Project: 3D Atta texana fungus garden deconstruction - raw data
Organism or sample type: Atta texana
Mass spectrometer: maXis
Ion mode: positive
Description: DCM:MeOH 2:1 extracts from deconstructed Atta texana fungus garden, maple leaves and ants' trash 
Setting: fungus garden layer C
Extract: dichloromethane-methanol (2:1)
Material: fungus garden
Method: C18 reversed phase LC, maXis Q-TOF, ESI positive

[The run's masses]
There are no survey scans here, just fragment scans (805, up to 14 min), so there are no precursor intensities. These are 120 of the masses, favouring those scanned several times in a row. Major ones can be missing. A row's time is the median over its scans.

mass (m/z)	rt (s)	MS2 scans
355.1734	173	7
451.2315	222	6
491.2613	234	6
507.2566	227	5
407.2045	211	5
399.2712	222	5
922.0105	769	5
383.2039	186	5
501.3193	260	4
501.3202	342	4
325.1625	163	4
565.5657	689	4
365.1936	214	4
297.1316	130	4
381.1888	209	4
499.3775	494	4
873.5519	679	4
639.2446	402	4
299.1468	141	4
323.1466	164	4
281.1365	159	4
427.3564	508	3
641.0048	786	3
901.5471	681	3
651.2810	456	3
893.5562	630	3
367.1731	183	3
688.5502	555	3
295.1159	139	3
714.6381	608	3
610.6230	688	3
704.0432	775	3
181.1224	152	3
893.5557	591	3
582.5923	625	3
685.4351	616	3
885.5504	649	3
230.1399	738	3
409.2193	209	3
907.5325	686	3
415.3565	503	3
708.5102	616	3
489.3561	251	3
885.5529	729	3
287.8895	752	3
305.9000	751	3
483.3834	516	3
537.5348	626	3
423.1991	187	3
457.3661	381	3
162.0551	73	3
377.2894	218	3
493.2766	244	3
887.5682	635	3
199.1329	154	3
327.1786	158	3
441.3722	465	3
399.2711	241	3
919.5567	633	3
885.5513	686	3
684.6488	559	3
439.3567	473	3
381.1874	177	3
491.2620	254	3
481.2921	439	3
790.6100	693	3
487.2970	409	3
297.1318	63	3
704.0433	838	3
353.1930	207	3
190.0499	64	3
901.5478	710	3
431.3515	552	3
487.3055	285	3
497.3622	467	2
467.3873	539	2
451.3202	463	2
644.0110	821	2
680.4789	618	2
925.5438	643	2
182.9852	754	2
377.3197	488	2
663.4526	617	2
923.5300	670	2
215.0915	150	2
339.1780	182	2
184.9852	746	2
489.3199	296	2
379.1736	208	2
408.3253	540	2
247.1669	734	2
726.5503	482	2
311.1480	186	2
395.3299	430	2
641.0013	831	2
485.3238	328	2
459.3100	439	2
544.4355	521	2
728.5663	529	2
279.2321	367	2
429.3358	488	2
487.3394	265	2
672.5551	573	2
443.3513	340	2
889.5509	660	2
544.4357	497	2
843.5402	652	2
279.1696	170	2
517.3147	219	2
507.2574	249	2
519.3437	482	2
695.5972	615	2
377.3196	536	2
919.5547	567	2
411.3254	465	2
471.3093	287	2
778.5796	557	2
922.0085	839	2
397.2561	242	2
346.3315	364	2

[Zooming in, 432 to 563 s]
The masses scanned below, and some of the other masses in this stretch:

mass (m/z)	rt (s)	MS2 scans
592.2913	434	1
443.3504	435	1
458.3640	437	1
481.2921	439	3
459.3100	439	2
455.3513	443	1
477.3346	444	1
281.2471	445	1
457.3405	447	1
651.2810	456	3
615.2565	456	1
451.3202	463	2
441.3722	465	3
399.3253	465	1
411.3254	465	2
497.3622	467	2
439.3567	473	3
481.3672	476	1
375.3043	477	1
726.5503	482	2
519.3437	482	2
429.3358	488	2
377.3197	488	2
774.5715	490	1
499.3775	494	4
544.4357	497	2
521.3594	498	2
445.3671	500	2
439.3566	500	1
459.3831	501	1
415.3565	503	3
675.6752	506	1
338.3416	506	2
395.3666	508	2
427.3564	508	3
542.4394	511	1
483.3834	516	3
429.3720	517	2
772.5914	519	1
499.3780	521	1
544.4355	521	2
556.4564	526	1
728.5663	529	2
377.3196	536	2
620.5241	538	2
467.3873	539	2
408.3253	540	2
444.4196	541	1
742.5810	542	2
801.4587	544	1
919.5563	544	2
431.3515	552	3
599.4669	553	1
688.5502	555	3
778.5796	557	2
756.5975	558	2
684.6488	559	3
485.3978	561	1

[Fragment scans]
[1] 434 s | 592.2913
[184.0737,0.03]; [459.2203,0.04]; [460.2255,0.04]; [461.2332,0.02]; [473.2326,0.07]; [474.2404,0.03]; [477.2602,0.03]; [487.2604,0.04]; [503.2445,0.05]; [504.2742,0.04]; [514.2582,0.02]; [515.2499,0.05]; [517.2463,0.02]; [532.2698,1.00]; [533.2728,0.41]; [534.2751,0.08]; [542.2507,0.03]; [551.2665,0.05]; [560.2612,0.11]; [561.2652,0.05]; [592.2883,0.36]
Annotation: Ion C35H38N5O4+, likely [M+H]+ of C35H37N5O4; structure open. (p = 0.72). Class: Tetrapyrroles and derivatives.
Peak formulas, by exact mass: m/z 592.2883 C35H38N5O4+ precursor | m/z 551.2665 C33H35N4O4+ (C2H3N lost) | m/z 532.2698 C33H34N5O2+ (C2H4O2 lost) | m/z 503.2445 C32H31N4O2+ (C3H7NO2 lost) | m/z 487.2604 C30H35N2O4+ | m/z 473.2326 C31H29N4O+ | m/z 460.2255 C32H30NO2+

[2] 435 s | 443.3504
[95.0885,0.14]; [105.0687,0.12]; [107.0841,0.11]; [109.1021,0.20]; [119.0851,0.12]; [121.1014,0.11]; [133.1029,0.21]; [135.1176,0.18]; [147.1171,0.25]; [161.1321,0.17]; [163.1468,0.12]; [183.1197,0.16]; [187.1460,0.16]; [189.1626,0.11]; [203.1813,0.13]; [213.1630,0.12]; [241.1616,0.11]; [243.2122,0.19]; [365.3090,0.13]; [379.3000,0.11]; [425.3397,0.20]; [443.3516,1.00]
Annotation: Best ion formula, uncertain: C29H47O3+.

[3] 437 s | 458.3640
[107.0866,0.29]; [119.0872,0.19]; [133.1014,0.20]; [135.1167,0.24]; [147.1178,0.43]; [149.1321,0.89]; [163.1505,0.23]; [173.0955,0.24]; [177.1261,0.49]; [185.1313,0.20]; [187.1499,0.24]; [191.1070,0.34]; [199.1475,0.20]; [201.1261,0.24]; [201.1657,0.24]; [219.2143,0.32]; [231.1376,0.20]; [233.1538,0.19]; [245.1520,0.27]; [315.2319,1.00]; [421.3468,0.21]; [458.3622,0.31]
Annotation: Fragments with one fitting formula: 149.1321 C11H17+, 135.1167 C10H15+, 133.1014 C10H13+. No formula scored well. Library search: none.

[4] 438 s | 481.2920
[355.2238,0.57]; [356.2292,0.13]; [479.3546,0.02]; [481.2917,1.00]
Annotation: Ion C28H42NaO5+, likely [M+Na]+ of C28H42O5; structure open. (p = 0.83). Class: Prenol lipids.
Peak formulas, by exact mass: m/z 481.2917 C28H42NaO5+ precursor | m/z 355.2238 C21H32NaO3+

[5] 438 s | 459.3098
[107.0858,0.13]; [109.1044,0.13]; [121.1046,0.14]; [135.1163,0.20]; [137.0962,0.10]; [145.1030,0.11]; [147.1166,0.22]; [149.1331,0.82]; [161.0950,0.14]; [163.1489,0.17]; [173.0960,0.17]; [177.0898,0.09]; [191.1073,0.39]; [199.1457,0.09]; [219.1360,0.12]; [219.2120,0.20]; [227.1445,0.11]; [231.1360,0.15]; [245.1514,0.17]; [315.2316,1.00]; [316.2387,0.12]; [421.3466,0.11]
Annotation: Comes out with scan 4, and the two masses fit one molecule, C28H42O5, as [M+Na]+ there and [M+H]+ here. So this ion is probably C28H43O5+.
Peak formulas, by exact mass: m/z 316.2387 C21H32O2+• | m/z 315.2316 C21H31O2+ | m/z 191.1073 C12H15O2+ | m/z 173.0960 C12H13O+ | m/z 163.1489 C12H19+ | m/z 161.0950 C11H13O+ | m/z 149.1331 C11H17+ | m/z 147.1166 C11H15+ | m/z 137.0962 C9H13O+ | m/z 135.1163 C10H15+ | m/z 107.0858 C8H11+

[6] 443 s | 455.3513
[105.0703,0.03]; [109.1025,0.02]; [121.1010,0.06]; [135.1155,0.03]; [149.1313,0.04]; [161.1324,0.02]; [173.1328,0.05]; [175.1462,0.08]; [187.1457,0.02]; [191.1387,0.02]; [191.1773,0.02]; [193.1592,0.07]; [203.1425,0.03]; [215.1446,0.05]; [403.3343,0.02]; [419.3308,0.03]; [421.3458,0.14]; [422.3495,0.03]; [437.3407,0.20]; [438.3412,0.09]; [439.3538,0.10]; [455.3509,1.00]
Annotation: Ion C30H47O3+, likely [M+H]+ of C30H46O3; structure open.

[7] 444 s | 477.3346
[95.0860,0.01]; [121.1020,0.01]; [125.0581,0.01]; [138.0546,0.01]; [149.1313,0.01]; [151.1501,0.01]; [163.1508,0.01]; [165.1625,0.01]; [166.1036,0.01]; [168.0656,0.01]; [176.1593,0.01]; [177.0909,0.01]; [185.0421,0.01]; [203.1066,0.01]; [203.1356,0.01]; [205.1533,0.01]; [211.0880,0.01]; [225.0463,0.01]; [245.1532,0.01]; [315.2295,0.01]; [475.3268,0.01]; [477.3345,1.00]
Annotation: Comes out with scan 6, and together they fit one molecule, C30H46O3, as [M+H]+ there and [M+Na]+ here. That would make the ion C30H46NaO3+.

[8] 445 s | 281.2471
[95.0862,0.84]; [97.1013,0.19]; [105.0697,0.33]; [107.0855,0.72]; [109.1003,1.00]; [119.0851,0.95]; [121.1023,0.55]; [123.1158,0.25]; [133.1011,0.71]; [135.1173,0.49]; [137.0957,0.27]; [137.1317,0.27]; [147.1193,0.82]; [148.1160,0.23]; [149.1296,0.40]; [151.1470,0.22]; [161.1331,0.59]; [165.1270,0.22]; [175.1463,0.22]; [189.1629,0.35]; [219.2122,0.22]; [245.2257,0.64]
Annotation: Ion formula C18H33O2+; adduct and structure open. (p = 0.98). Class: Fatty Acyls. A better scan would help confirm this.
Peak formulas, by exact mass: m/z 245.2257 C18H29+ (2 H2O lost) | m/z 165.1270 C11H17O+ | m/z 151.1470 C11H19+ | m/z 137.1317 C10H17+ | m/z 137.0957 C9H13O+ | m/z 135.1173 C10H15+ | m/z 133.1011 C10H13+ | m/z 123.1158 C9H15+ | m/z 119.0851 C9H11+ | m/z 109.1003 C8H13+ | m/z 107.0855 C8H11+ | m/z 105.0697 C8H9+ | m/z 97.1013 C7H13+ | m/z 95.0862 C7H11+

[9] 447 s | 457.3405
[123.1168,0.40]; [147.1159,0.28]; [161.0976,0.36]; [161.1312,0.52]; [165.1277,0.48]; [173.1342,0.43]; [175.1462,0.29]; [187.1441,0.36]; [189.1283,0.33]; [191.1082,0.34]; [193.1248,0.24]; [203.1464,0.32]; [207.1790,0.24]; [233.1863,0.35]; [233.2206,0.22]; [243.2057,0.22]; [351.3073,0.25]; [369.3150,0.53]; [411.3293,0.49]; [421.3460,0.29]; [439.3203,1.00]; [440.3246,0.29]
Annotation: Fragments with one fitting formula: 165.1277 C11H17O+, 147.1159 C11H15+, 123.1168 C9H15+. No formula scored well. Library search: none.

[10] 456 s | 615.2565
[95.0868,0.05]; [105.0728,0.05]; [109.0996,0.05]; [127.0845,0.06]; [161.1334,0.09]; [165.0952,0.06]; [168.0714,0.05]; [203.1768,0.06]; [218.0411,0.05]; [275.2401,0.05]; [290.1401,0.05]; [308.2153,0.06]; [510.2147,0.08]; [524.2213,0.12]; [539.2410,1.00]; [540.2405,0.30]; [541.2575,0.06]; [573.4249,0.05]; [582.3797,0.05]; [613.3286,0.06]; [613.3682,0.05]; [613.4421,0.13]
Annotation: Best ion formula, uncertain: C34H40NaO9+. (p = 0.58).
Peak formulas, by exact mass: m/z 524.2213 C33H32O6+•

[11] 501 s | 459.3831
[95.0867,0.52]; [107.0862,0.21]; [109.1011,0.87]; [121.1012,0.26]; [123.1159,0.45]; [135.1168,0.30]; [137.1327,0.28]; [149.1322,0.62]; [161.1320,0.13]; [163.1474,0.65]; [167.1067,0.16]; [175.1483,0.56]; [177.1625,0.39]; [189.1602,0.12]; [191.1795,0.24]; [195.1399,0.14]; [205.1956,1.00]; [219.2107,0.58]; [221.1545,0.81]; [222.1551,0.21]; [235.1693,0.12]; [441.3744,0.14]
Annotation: Ion C30H51O3+, likely [M+H]+ of C30H50O3; structure open. (p = 0.90).
Peak formulas, by exact mass: m/z 441.3744 C30H49O2+ (H2O lost) | m/z 235.1693 C15H23O2+ | m/z 221.1545 C14H21O2+ | m/z 219.2107 C16H27+ | m/z 205.1956 C15H25+ | m/z 191.1795 C14H23+ | m/z 175.1483 C13H19+ | m/z 167.1067 C10H15O2+ | m/z 163.1474 C12H19+ | m/z 161.1320 C12H17+ | m/z 149.1322 C11H17+ | m/z 137.1327 C10H17+ | m/z 135.1168 C10H15+ | m/z 123.1159 C9H15+ | m/z 121.1012 C9H13+ | m/z 109.1011 C8H13+ | m/z 107.0862 C8H11+

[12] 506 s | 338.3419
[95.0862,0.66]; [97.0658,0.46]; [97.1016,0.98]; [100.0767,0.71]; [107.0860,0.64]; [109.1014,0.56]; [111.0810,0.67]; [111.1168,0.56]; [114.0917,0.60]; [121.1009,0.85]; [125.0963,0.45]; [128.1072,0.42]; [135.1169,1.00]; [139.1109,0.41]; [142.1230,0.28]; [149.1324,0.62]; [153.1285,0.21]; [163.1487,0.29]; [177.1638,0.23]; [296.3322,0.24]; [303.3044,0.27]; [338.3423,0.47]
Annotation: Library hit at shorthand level: FA 22:1 amide | C22H43NO | [M+H]+. Class: fatty acid amide.
Peak formulas, by exact mass: m/z 338.3423 C22H44NO+ precursor | m/z 303.3044 C22H39+ (H2O + NH3 lost) | m/z 296.3322 C20H42N+ (C2H2O lost) | m/z 177.1638 C13H21+ | m/z 163.1487 C12H19+ | m/z 149.1324 C11H17+ | m/z 142.1230 C8H16NO+ | m/z 139.1109 C9H15O+ | m/z 135.1169 C10H15+ | m/z 128.1072 C7H14NO+ | m/z 125.0963 C8H13O+ | m/z 121.1009 C9H13+ | m/z 114.0917 C6H12NO+ | m/z 111.1168 C8H15+ | m/z 109.1014 C8H13+ | m/z 107.0860 C8H11+ | m/z 97.1016 C7H13+ | m/z 95.0862 C7H11+

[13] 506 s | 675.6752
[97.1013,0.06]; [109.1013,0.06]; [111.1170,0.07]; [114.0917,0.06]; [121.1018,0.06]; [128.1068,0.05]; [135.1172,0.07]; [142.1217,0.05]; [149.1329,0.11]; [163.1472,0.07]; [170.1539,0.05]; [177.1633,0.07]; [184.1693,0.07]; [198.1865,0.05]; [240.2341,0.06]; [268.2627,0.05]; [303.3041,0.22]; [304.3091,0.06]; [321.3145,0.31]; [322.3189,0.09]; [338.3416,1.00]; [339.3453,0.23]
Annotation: Appears at about the same time as scan 12, and together they fit one molecule, C22H43NO, as [M+H]+ there and [2M+H]+ here. So this ion is probably C44H87N2O2+.
Peak formulas, by exact mass: m/z 338.3416 C22H44NO+ | m/z 321.3145 C22H41O+ | m/z 303.3041 C22H39+ | m/z 268.2627 C17H34NO+ | m/z 184.1693 C11H22NO+ | m/z 177.1633 C13H21+ | m/z 170.1539 C10H20NO+ | m/z 163.1472 C12H19+ | m/z 149.1329 C11H17+ | m/z 142.1217 C8H16NO+ | m/z 135.1172 C10H15+ | m/z 128.1068 C7H14NO+ | m/z 121.1018 C9H13+ | m/z 114.0917 C6H12NO+ | m/z 111.1170 C8H15+ | m/z 109.1013 C8H13+ | m/z 97.1013 C7H13+

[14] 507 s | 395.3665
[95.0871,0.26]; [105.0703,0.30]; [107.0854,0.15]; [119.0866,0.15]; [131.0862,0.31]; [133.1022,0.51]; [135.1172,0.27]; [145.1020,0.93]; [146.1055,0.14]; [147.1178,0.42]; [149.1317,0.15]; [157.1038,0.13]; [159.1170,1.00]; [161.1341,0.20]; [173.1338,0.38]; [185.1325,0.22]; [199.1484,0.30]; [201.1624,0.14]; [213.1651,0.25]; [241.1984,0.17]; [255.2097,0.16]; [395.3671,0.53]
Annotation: Ion formula C29H47+; adduct and structure open. Another ion of the same compound would help confirm this. (p = 0.96).
Peak formulas, by exact mass: m/z 395.3671 C29H47+ precursor | m/z 255.2097 C19H27+ | m/z 199.1484 C15H19+ | m/z 185.1325 C14H17+ | m/z 159.1170 C12H15+ | m/z 149.1317 C11H17+ | m/z 145.1020 C11H13+ | m/z 135.1172 C10H15+ | m/z 131.0862 C10H11+ | m/z 107.0854 C8H11+ | m/z 105.0703 C8H9+

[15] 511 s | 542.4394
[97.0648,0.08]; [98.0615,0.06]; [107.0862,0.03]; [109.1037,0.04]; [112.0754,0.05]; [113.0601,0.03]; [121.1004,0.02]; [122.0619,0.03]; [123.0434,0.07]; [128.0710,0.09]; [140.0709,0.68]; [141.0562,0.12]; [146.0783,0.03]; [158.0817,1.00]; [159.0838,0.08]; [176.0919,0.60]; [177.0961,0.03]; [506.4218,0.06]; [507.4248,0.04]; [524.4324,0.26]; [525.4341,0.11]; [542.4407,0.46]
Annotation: Best ion formula, uncertain: C31H60NO6+. Another ion of the same compound would help confirm this. (p = 0.54).
Peak formulas, by exact mass: m/z 542.4407 C31H60NO6+ precursor | m/z 524.4324 C31H58NO5+ (H2O lost) | m/z 506.4218 C31H56NO4+ (2 H2O lost) | m/z 176.0919 C7H14NO4+ | m/z 158.0817 C7H12NO3+ | m/z 123.0434 C7H7O2+ | m/z 97.0648 C6H9O+

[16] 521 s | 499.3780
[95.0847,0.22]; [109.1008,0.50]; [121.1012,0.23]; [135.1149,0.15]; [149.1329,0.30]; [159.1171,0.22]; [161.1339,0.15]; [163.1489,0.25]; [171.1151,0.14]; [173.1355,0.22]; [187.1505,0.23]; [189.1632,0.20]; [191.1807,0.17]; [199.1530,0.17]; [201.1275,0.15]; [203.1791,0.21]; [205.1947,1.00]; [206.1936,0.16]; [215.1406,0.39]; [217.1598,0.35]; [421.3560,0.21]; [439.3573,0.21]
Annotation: Ion formula C32H51O4+; adduct and structure open. (p = 1.00).
Peak formulas, by exact mass: m/z 439.3573 C30H47O2+ (C2H4O2 lost) | m/z 205.1947 C15H25+ | m/z 203.1791 C15H23+ | m/z 201.1275 C14H17O+ | m/z 189.1632 C14H21+ | m/z 163.1489 C12H19+ | m/z 159.1171 C12H15+ | m/z 149.1329 C11H17+ | m/z 121.1012 C9H13+ | m/z 109.1008 C8H13+ | m/z 95.0847 C7H11+

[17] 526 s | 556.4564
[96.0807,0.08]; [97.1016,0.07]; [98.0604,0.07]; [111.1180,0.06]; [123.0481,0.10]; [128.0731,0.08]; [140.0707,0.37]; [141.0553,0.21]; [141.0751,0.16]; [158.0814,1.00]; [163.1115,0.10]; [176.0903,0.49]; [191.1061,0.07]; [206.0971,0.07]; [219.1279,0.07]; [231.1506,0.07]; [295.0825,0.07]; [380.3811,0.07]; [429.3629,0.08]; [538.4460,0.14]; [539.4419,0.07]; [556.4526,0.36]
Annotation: Losses from the precursor: H2O to 538.4460. Fragments with one fitting formula: 158.0814 C7H12NO3+, 141.0553 C7H9O3+, 140.0707 C7H10NO2+, 98.0604 C5H8NO+, 97.1016 C7H13+, 96.0807 C6H10N+. No formula scored well. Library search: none.

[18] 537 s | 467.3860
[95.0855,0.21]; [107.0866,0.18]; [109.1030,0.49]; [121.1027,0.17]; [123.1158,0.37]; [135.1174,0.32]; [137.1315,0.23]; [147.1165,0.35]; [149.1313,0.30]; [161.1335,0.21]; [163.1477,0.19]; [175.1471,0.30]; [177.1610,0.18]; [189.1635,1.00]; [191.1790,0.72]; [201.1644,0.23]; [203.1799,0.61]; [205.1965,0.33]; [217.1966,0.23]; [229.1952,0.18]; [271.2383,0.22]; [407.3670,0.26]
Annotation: Ion formula C32H51O2+; adduct and structure open. (p = 1.00). Class: Prenol lipids.
Peak formulas, by exact mass: m/z 407.3670 C30H47+ (C2H4O2 lost) | m/z 229.1952 C17H25+ | m/z 203.1799 C15H23+ | m/z 201.1644 C15H21+ | m/z 191.1790 C14H23+ | m/z 189.1635 C14H21+ | m/z 175.1471 C13H19+ | m/z 163.1477 C12H19+ | m/z 147.1165 C11H15+ | m/z 137.1315 C10H17+ | m/z 135.1174 C10H15+ | m/z 123.1158 C9H15+ | m/z 95.0855 C7H11+

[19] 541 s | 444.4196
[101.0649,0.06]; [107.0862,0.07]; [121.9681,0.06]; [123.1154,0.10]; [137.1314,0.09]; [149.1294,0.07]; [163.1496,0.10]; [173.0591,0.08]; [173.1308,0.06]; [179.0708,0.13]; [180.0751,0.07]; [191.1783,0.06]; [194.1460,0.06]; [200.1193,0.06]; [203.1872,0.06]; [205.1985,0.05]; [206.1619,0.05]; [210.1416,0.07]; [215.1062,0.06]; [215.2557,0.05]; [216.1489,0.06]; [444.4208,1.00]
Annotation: Best ion formula, uncertain: C30H54NO+. A better scan would help confirm this.

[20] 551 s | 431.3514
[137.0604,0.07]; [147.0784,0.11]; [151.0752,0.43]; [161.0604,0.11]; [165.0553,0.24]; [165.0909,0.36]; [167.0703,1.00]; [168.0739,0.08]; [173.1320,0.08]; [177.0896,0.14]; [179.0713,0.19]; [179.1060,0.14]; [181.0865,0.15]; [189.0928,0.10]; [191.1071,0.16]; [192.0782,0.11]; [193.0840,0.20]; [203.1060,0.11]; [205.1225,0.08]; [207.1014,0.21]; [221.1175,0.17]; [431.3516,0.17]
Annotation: Best ion formula, uncertain: C28H47O3+. (p = 0.72).
Peak formulas, by exact mass: m/z 431.3516 C28H47O3+ precursor | m/z 221.1175 C13H17O3+ | m/z 207.1014 C12H15O3+ | m/z 205.1225 C13H17O2+ | m/z 203.1060 C13H15O2+ | m/z 192.0782 C11H12O3+• | m/z 191.1071 C12H15O2+ | m/z 181.0865 C10H13O3+ | m/z 179.1060 C11H15O2+ | m/z 173.1320 C13H17+ | m/z 167.0703 C9H11O3+ | m/z 165.0909 C10H13O2+ | m/z 165.0553 C9H9O3+ | m/z 161.0604 C10H9O2+ | m/z 151.0752 C9H11O2+ | m/z 137.0604 C8H9O2+

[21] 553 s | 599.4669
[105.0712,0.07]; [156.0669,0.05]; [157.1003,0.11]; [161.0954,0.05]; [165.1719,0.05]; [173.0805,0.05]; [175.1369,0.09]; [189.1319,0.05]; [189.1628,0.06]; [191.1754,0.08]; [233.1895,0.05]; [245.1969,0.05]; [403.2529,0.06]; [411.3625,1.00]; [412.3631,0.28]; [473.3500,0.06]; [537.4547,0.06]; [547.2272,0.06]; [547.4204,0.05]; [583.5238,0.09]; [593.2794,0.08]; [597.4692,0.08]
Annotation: Ion formula C38H63O5+; adduct and structure open. (p = 0.91).
Peak formulas, by exact mass: m/z 411.3625 C29H47O+ | m/z 233.1895 C16H25O+ | m/z 189.1628 C14H21+ | m/z 173.0805 C8H13O4+ | m/z 161.0954 C11H13O+ | m/z 157.1003 C12H13+

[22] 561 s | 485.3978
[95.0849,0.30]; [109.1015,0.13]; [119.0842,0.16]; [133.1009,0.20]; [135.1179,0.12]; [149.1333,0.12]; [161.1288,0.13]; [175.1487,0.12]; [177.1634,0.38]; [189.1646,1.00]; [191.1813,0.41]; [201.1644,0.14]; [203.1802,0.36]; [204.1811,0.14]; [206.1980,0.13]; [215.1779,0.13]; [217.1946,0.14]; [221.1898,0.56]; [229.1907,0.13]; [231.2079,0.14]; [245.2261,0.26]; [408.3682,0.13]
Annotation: Ion C32H53O3+, likely [M+H]+ of C32H52O3; structure open. (p = 0.95). Class: Prenol lipids.
Peak formulas, by exact mass: m/z 245.2261 C18H29+ | m/z 221.1898 C15H25O+ | m/z 217.1946 C16H25+ | m/z 203.1802 C15H23+ | m/z 201.1644 C15H21+ | m/z 189.1646 C14H21+ | m/z 177.1634 C13H21+ | m/z 175.1487 C13H19+ | m/z 149.1333 C11H17+ | m/z 133.1009 C10H13+ | m/z 109.1015 C8H13+ | m/z 95.0849 C7H11+

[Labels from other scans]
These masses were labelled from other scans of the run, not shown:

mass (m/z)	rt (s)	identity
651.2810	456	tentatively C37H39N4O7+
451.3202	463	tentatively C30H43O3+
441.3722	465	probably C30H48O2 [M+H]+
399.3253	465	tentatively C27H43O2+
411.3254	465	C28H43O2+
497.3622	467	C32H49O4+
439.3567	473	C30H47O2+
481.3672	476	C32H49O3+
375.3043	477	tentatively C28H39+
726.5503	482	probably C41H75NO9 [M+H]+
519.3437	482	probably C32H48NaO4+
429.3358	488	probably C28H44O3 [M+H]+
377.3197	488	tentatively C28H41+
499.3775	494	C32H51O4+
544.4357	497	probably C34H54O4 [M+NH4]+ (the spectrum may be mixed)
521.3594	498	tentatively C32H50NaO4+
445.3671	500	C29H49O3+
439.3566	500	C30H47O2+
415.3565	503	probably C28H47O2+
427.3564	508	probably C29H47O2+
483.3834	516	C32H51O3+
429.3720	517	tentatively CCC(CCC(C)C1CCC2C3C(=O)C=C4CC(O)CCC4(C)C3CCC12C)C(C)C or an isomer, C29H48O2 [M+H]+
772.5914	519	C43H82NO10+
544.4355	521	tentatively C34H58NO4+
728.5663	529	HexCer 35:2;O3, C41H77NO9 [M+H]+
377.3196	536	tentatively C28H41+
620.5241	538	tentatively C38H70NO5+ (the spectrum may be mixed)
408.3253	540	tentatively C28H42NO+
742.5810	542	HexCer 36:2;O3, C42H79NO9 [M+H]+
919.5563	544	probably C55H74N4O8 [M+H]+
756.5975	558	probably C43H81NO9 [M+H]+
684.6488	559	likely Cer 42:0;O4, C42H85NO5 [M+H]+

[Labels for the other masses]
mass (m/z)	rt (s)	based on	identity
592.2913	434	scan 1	probably C35H37N5O4 [M+H]+
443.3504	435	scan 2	tentatively C29H47O3+
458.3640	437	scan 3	unknown
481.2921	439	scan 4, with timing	probably [M+Na]+ of the molecule that gives 459.3100 (C28H42O5)
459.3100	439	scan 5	probably C28H42O5 [M+H]+
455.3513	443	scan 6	probably C30H46O3 [M+H]+
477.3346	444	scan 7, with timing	probably [M+Na]+ of the molecule that gives 455.3513 (C30H46O3)
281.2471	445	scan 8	probably C18H33O2+
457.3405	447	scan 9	unknown
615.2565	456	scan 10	tentatively C34H40NaO9+
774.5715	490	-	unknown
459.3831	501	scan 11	probably C30H50O3 [M+H]+
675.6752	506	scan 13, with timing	probably [2M+H]+ of the molecule that gives 338.3416 (putatively FA 22:1 amide), usually a lab contaminant
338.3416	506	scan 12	putatively FA 22:1 amide, C22H43NO [M+H]+, usually a lab contaminant
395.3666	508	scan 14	probably C29H47+
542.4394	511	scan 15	tentatively C31H60NO6+
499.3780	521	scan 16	C32H51O4+
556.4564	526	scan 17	unknown
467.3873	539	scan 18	C32H51O2+
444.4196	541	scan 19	tentatively C30H54NO+
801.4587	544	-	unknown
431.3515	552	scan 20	tentatively C28H47O3+
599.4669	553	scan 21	C38H63O5+
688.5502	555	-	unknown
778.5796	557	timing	probably [M+Na]+ of the molecule that gives 756.5975 (C43H81NO9)
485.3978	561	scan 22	probably C32H52O3 [M+H]+

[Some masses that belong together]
- At 439 s, 2 masses probably come from one molecule, C28H42O5: 459.3100 [M+H]+ and 481.2921 [M+Na]+.
- At 443 s, 2 masses probably come from one molecule, C30H46O3: 455.3513 [M+H]+ and 477.3346 [M+Na]+.
- At 506 s, 2 masses probably come from one molecule, putatively FA 22:1 amide (C22H43NO), usually a lab contaminant: 338.3416 [M+H]+ and 675.6752 [2M+H]+.
- At 558 s, 2 masses probably come from one molecule, C43H81NO9: 756.5975 [M+H]+ and 778.5796 [M+Na]+.